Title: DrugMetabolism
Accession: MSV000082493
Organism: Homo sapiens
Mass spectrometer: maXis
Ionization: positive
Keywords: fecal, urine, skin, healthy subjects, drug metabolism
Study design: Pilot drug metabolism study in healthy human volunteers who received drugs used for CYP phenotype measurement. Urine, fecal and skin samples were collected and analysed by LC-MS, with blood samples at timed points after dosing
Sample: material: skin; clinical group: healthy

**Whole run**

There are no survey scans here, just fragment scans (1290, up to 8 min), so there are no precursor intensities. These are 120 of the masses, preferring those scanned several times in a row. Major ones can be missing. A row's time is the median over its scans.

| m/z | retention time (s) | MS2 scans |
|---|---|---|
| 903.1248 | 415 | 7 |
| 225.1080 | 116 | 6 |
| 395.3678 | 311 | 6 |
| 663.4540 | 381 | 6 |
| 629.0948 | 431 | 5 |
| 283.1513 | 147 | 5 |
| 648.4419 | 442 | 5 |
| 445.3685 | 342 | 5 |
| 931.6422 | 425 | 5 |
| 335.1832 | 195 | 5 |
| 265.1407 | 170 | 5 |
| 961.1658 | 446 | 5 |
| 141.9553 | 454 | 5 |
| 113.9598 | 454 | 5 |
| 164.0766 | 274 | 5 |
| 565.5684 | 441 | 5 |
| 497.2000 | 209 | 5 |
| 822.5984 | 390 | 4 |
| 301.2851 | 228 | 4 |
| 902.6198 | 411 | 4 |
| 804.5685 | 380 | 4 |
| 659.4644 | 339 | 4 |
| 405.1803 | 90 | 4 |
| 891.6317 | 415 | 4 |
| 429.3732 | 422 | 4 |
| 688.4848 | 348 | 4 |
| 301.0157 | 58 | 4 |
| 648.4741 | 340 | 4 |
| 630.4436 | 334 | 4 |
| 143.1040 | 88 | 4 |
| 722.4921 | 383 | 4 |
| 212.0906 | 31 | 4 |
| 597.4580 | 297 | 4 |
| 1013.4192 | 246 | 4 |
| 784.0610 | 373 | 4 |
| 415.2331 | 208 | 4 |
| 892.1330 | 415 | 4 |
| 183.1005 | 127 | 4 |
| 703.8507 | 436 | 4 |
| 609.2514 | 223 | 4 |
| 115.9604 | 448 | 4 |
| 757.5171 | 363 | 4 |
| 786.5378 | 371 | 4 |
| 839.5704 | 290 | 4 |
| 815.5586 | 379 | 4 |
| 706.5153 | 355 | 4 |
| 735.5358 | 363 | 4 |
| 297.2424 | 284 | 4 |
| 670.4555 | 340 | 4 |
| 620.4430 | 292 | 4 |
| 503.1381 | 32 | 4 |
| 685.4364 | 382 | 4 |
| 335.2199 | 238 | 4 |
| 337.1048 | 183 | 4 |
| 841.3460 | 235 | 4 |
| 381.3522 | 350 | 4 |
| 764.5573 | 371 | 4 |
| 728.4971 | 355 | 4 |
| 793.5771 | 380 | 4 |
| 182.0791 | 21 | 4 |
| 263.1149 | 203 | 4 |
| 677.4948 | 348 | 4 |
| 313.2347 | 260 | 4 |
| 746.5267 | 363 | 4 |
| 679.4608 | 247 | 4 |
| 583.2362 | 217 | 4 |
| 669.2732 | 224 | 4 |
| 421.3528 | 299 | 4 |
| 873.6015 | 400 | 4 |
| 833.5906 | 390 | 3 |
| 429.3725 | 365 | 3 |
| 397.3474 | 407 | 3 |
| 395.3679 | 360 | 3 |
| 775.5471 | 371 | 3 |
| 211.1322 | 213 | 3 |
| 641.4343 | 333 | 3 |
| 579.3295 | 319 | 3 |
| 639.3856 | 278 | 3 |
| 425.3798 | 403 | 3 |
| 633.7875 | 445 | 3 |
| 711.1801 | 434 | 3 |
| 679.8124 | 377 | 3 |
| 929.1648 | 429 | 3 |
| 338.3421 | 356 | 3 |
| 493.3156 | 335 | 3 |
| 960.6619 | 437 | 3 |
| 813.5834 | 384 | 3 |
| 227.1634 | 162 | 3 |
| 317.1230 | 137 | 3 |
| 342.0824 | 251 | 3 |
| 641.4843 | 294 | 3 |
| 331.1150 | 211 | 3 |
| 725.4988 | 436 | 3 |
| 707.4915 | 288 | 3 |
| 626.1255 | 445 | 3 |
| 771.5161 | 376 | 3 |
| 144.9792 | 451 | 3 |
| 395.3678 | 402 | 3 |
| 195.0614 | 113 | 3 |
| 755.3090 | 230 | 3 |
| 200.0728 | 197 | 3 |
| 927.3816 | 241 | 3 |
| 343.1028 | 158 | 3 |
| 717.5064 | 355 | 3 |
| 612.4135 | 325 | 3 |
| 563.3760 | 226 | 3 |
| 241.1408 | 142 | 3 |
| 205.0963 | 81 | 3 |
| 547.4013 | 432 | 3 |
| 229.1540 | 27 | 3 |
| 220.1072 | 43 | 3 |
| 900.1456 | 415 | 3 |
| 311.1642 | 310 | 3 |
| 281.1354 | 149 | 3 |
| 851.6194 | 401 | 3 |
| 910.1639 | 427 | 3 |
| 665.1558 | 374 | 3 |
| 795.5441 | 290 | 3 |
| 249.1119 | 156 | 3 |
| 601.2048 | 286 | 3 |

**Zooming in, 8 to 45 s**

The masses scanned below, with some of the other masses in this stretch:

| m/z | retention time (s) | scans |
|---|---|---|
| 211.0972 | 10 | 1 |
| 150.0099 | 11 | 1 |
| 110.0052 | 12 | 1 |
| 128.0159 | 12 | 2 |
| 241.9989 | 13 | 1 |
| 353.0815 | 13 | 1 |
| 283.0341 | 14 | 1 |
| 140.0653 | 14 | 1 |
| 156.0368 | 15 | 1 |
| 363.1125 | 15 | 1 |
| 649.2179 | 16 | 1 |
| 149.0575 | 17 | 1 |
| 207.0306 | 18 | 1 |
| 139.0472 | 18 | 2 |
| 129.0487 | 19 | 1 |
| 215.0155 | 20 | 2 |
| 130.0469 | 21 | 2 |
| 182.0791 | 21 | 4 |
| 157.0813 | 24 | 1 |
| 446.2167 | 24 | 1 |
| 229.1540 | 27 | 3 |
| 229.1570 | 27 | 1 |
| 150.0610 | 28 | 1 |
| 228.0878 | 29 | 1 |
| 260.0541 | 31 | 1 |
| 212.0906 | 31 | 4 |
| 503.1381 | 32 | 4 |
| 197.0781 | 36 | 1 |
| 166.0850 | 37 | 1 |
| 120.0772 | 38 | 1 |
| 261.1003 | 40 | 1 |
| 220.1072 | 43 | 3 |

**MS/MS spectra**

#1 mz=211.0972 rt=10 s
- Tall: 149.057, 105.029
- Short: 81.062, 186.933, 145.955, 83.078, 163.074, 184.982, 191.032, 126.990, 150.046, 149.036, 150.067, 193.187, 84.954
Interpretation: The ion is C11H15O4+. This scan alone may not settle the call. Some main peaks are unassigned, so the spectrum may be mixed.

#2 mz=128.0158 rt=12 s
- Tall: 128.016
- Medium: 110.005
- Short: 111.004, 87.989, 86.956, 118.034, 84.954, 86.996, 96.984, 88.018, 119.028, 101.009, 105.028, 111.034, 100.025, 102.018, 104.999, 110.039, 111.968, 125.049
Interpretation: The ion is C5H6NOS+. This scan alone may not settle the call.

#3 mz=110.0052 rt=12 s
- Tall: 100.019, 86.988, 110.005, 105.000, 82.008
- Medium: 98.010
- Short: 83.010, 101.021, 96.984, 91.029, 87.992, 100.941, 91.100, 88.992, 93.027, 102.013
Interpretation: Tentative composition C5H4NS+. Another ion of the same compound would help confirm this. Some main peaks are unassigned, so the spectrum may be mixed.

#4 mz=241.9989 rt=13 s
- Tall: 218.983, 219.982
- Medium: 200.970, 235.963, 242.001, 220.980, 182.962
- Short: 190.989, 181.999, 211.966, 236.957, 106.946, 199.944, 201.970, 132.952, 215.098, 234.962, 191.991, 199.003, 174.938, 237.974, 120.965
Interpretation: Likely inorganic or metal-containing ion. Estimated probability 0.80.

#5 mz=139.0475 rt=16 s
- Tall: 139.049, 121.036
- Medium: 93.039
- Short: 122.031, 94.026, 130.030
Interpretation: Tentative composition C4H8N2NaO2+. Estimated probability 0.60.
Assigned peaks:
139.049 = C4H8N2NaO2+ (precursor)
121.036 = C4H6N2NaO+ loss of H2O
94.026 = C3H5NNaO+ loss of CH3NO

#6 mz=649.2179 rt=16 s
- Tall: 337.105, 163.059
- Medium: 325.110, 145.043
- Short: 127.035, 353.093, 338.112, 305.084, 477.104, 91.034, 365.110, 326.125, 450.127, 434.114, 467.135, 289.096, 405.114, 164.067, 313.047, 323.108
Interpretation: Tentative composition C24H41O20+. Estimated probability 0.68.
Assigned peaks:
477.104 = C15H25O17+
365.110 = C14H21O11+
353.093 = C9H21O14+
337.105 = C20H17O5+
325.110 = C12H21O10+
305.084 = C12H17O9+
163.059 = C6H11O5+

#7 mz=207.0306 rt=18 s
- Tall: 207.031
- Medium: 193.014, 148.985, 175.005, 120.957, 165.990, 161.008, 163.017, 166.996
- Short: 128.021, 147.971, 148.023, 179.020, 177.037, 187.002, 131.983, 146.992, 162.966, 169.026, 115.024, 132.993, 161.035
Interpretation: Precursor loses CH4O to 175.005. Formula: undetermined. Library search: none.

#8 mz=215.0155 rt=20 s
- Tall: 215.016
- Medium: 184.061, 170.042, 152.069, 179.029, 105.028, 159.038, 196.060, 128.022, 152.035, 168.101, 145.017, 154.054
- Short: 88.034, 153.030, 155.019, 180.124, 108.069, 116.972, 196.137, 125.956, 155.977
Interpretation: The ion is C6H8NaO7+. Another ion of the same compound would help confirm this.

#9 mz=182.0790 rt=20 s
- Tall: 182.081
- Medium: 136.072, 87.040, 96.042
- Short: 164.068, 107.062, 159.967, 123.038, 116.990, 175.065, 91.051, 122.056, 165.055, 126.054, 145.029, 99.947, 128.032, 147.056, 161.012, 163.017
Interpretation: The ion is C9H12NO3+. This scan alone may not settle the call.

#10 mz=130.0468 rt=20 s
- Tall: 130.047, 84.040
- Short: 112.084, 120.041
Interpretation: The ion is C3H9NNaO3+. This scan alone may not settle the call.

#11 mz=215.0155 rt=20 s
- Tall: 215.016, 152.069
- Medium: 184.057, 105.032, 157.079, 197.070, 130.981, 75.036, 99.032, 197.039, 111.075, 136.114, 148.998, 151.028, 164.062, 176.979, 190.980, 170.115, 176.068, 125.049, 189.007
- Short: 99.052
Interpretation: The ion is C6H8NaO7+. Another ion of the same compound would help confirm this.

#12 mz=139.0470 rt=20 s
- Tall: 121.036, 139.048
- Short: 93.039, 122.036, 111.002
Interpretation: The ion is C4H8N2NaO2+. This scan alone may not settle the call. Estimated probability 0.92.
Ranked candidates for C4H8N2O2 [M+Na]+:
CC(=O)NNC(C)=O 0.08
2-hydroxyiminobutanamide, CCC(=NO)C(N)=O 0.03
not listed 0.89
Assigned peaks:
139.048 = C4H8N2NaO2+ (precursor)
121.036 = C4H6N2NaO+ loss of H2O

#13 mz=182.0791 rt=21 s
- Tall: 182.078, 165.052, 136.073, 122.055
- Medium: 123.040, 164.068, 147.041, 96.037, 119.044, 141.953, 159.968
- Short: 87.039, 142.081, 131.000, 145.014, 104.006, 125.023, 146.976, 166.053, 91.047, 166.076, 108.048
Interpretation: Precursor loses NH3 to 165.052, H2O to 164.068, H2O + NH3 to 147.041, CH2O2 to 136.073. Formula: undetermined. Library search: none.

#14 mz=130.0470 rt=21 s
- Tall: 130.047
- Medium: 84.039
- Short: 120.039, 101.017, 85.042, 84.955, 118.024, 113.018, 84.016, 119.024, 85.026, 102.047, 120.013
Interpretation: The ion is C3H9NNaO3+. This scan alone may not settle the call.

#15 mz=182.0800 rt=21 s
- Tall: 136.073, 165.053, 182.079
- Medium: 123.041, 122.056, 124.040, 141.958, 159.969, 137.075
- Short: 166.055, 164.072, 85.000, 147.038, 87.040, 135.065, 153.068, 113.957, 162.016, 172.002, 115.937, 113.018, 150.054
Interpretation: The ion is C9H12NO3+. This scan alone may not settle the call.

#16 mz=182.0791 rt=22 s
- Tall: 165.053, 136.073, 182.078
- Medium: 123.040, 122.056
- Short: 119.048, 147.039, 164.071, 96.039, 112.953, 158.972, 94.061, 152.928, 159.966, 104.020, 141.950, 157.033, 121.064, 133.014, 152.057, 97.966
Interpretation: The ion is C9H12NO3+. This scan alone may not settle the call.

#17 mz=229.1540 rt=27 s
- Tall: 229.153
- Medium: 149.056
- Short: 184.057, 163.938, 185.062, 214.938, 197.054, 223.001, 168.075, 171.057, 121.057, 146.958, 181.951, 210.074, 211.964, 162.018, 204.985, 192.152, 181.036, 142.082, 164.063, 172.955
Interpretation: Tentative composition C11H21N2O3+. The call may need more than this one scan.

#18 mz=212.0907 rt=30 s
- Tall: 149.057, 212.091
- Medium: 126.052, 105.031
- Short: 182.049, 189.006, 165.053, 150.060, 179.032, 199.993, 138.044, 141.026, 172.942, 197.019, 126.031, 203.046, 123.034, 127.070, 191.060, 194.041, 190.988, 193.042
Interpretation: Likely formula C10H10O4 ([M+NH4]+, ion C10H14NO4+). Some main peaks are unassigned, so the spectrum may be mixed.

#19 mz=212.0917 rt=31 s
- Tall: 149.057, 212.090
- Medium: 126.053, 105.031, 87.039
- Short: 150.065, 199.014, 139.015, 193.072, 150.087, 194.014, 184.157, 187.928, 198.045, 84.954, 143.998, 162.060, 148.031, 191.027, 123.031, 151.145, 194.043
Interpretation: Tentative composition C10H14NO4+.

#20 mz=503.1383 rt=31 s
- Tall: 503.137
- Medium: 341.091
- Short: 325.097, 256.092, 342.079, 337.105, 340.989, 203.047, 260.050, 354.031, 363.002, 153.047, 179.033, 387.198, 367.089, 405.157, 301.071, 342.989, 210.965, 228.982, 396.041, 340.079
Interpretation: Precursor loses H3PO4 to 405.157, C12H20O10 to 179.033. Formula: undetermined. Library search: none.

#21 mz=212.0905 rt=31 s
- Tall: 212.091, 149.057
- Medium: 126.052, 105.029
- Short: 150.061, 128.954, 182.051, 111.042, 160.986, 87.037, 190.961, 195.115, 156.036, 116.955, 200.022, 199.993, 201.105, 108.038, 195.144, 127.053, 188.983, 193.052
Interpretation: Likely formula C10H10O4 ([M+NH4]+, ion C10H14NO4+).

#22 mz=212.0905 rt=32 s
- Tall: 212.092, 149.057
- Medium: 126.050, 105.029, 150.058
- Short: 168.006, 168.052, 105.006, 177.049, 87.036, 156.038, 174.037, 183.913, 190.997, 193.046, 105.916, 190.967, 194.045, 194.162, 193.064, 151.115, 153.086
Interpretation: Tentative composition C10H14NO4+. Some main peaks are unassigned, so the spectrum may be mixed.

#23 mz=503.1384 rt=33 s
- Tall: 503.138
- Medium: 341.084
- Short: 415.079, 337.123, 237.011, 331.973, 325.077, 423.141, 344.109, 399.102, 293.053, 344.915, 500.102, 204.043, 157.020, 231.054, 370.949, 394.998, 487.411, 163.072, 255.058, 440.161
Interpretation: Precursor loses C6H10O5 to 341.084. Formula: undetermined. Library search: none.

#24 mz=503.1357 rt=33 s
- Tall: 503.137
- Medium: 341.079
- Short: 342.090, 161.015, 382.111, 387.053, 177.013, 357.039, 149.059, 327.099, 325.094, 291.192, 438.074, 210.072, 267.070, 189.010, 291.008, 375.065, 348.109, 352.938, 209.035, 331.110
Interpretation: Precursor loses C6H10O5 to 341.079, C6H8O6 to 327.099. Formula: undetermined. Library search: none.

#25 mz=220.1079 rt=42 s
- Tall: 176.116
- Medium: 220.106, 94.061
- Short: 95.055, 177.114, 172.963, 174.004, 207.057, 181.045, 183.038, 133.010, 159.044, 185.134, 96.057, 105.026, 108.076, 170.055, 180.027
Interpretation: Precursor loses CO2 to 176.116. Formula candidates: C11H14N3O2+, score 0.39. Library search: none.

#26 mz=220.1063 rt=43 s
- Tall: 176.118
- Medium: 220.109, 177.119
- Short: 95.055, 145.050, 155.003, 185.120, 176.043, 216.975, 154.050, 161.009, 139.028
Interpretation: Formula candidates: C11H14N3O2+, score 0.18. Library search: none.

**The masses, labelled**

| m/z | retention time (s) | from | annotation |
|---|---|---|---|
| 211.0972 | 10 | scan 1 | probably C11H15O4+ (the spectrum may be mixed) |
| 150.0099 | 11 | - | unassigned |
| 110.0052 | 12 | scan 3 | tentatively C5H4NS+ (the spectrum may be mixed) |
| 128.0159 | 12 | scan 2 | probably C5H6NOS+ |
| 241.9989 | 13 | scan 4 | probably an inorganic or metal-containing ion |
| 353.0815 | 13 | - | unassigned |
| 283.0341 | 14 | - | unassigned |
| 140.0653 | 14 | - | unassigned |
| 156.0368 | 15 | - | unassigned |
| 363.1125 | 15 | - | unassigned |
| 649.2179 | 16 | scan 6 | tentatively C24H41O20+ |
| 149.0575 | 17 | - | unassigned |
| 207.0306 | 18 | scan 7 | unassigned |
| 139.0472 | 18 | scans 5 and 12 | tentatively C4H8N2NaO2+ |
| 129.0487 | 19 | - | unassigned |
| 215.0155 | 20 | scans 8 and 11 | probably C6H8NaO7+ |
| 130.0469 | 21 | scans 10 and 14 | probably C3H9NNaO3+ |
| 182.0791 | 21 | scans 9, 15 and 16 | probably C9H12NO3+ |
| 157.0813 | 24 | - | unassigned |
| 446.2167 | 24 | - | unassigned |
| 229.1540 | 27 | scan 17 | tentatively C11H21N2O3+ |
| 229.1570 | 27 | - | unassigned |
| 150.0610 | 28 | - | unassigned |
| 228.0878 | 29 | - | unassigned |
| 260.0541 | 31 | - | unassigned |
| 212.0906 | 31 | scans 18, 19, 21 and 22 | probably C10H10O4 [M+NH4]+ (the spectrum may be mixed) |
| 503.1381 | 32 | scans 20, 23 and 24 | unassigned |
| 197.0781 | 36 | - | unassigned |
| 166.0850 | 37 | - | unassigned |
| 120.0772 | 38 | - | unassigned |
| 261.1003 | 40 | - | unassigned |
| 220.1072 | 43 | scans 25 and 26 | unassigned |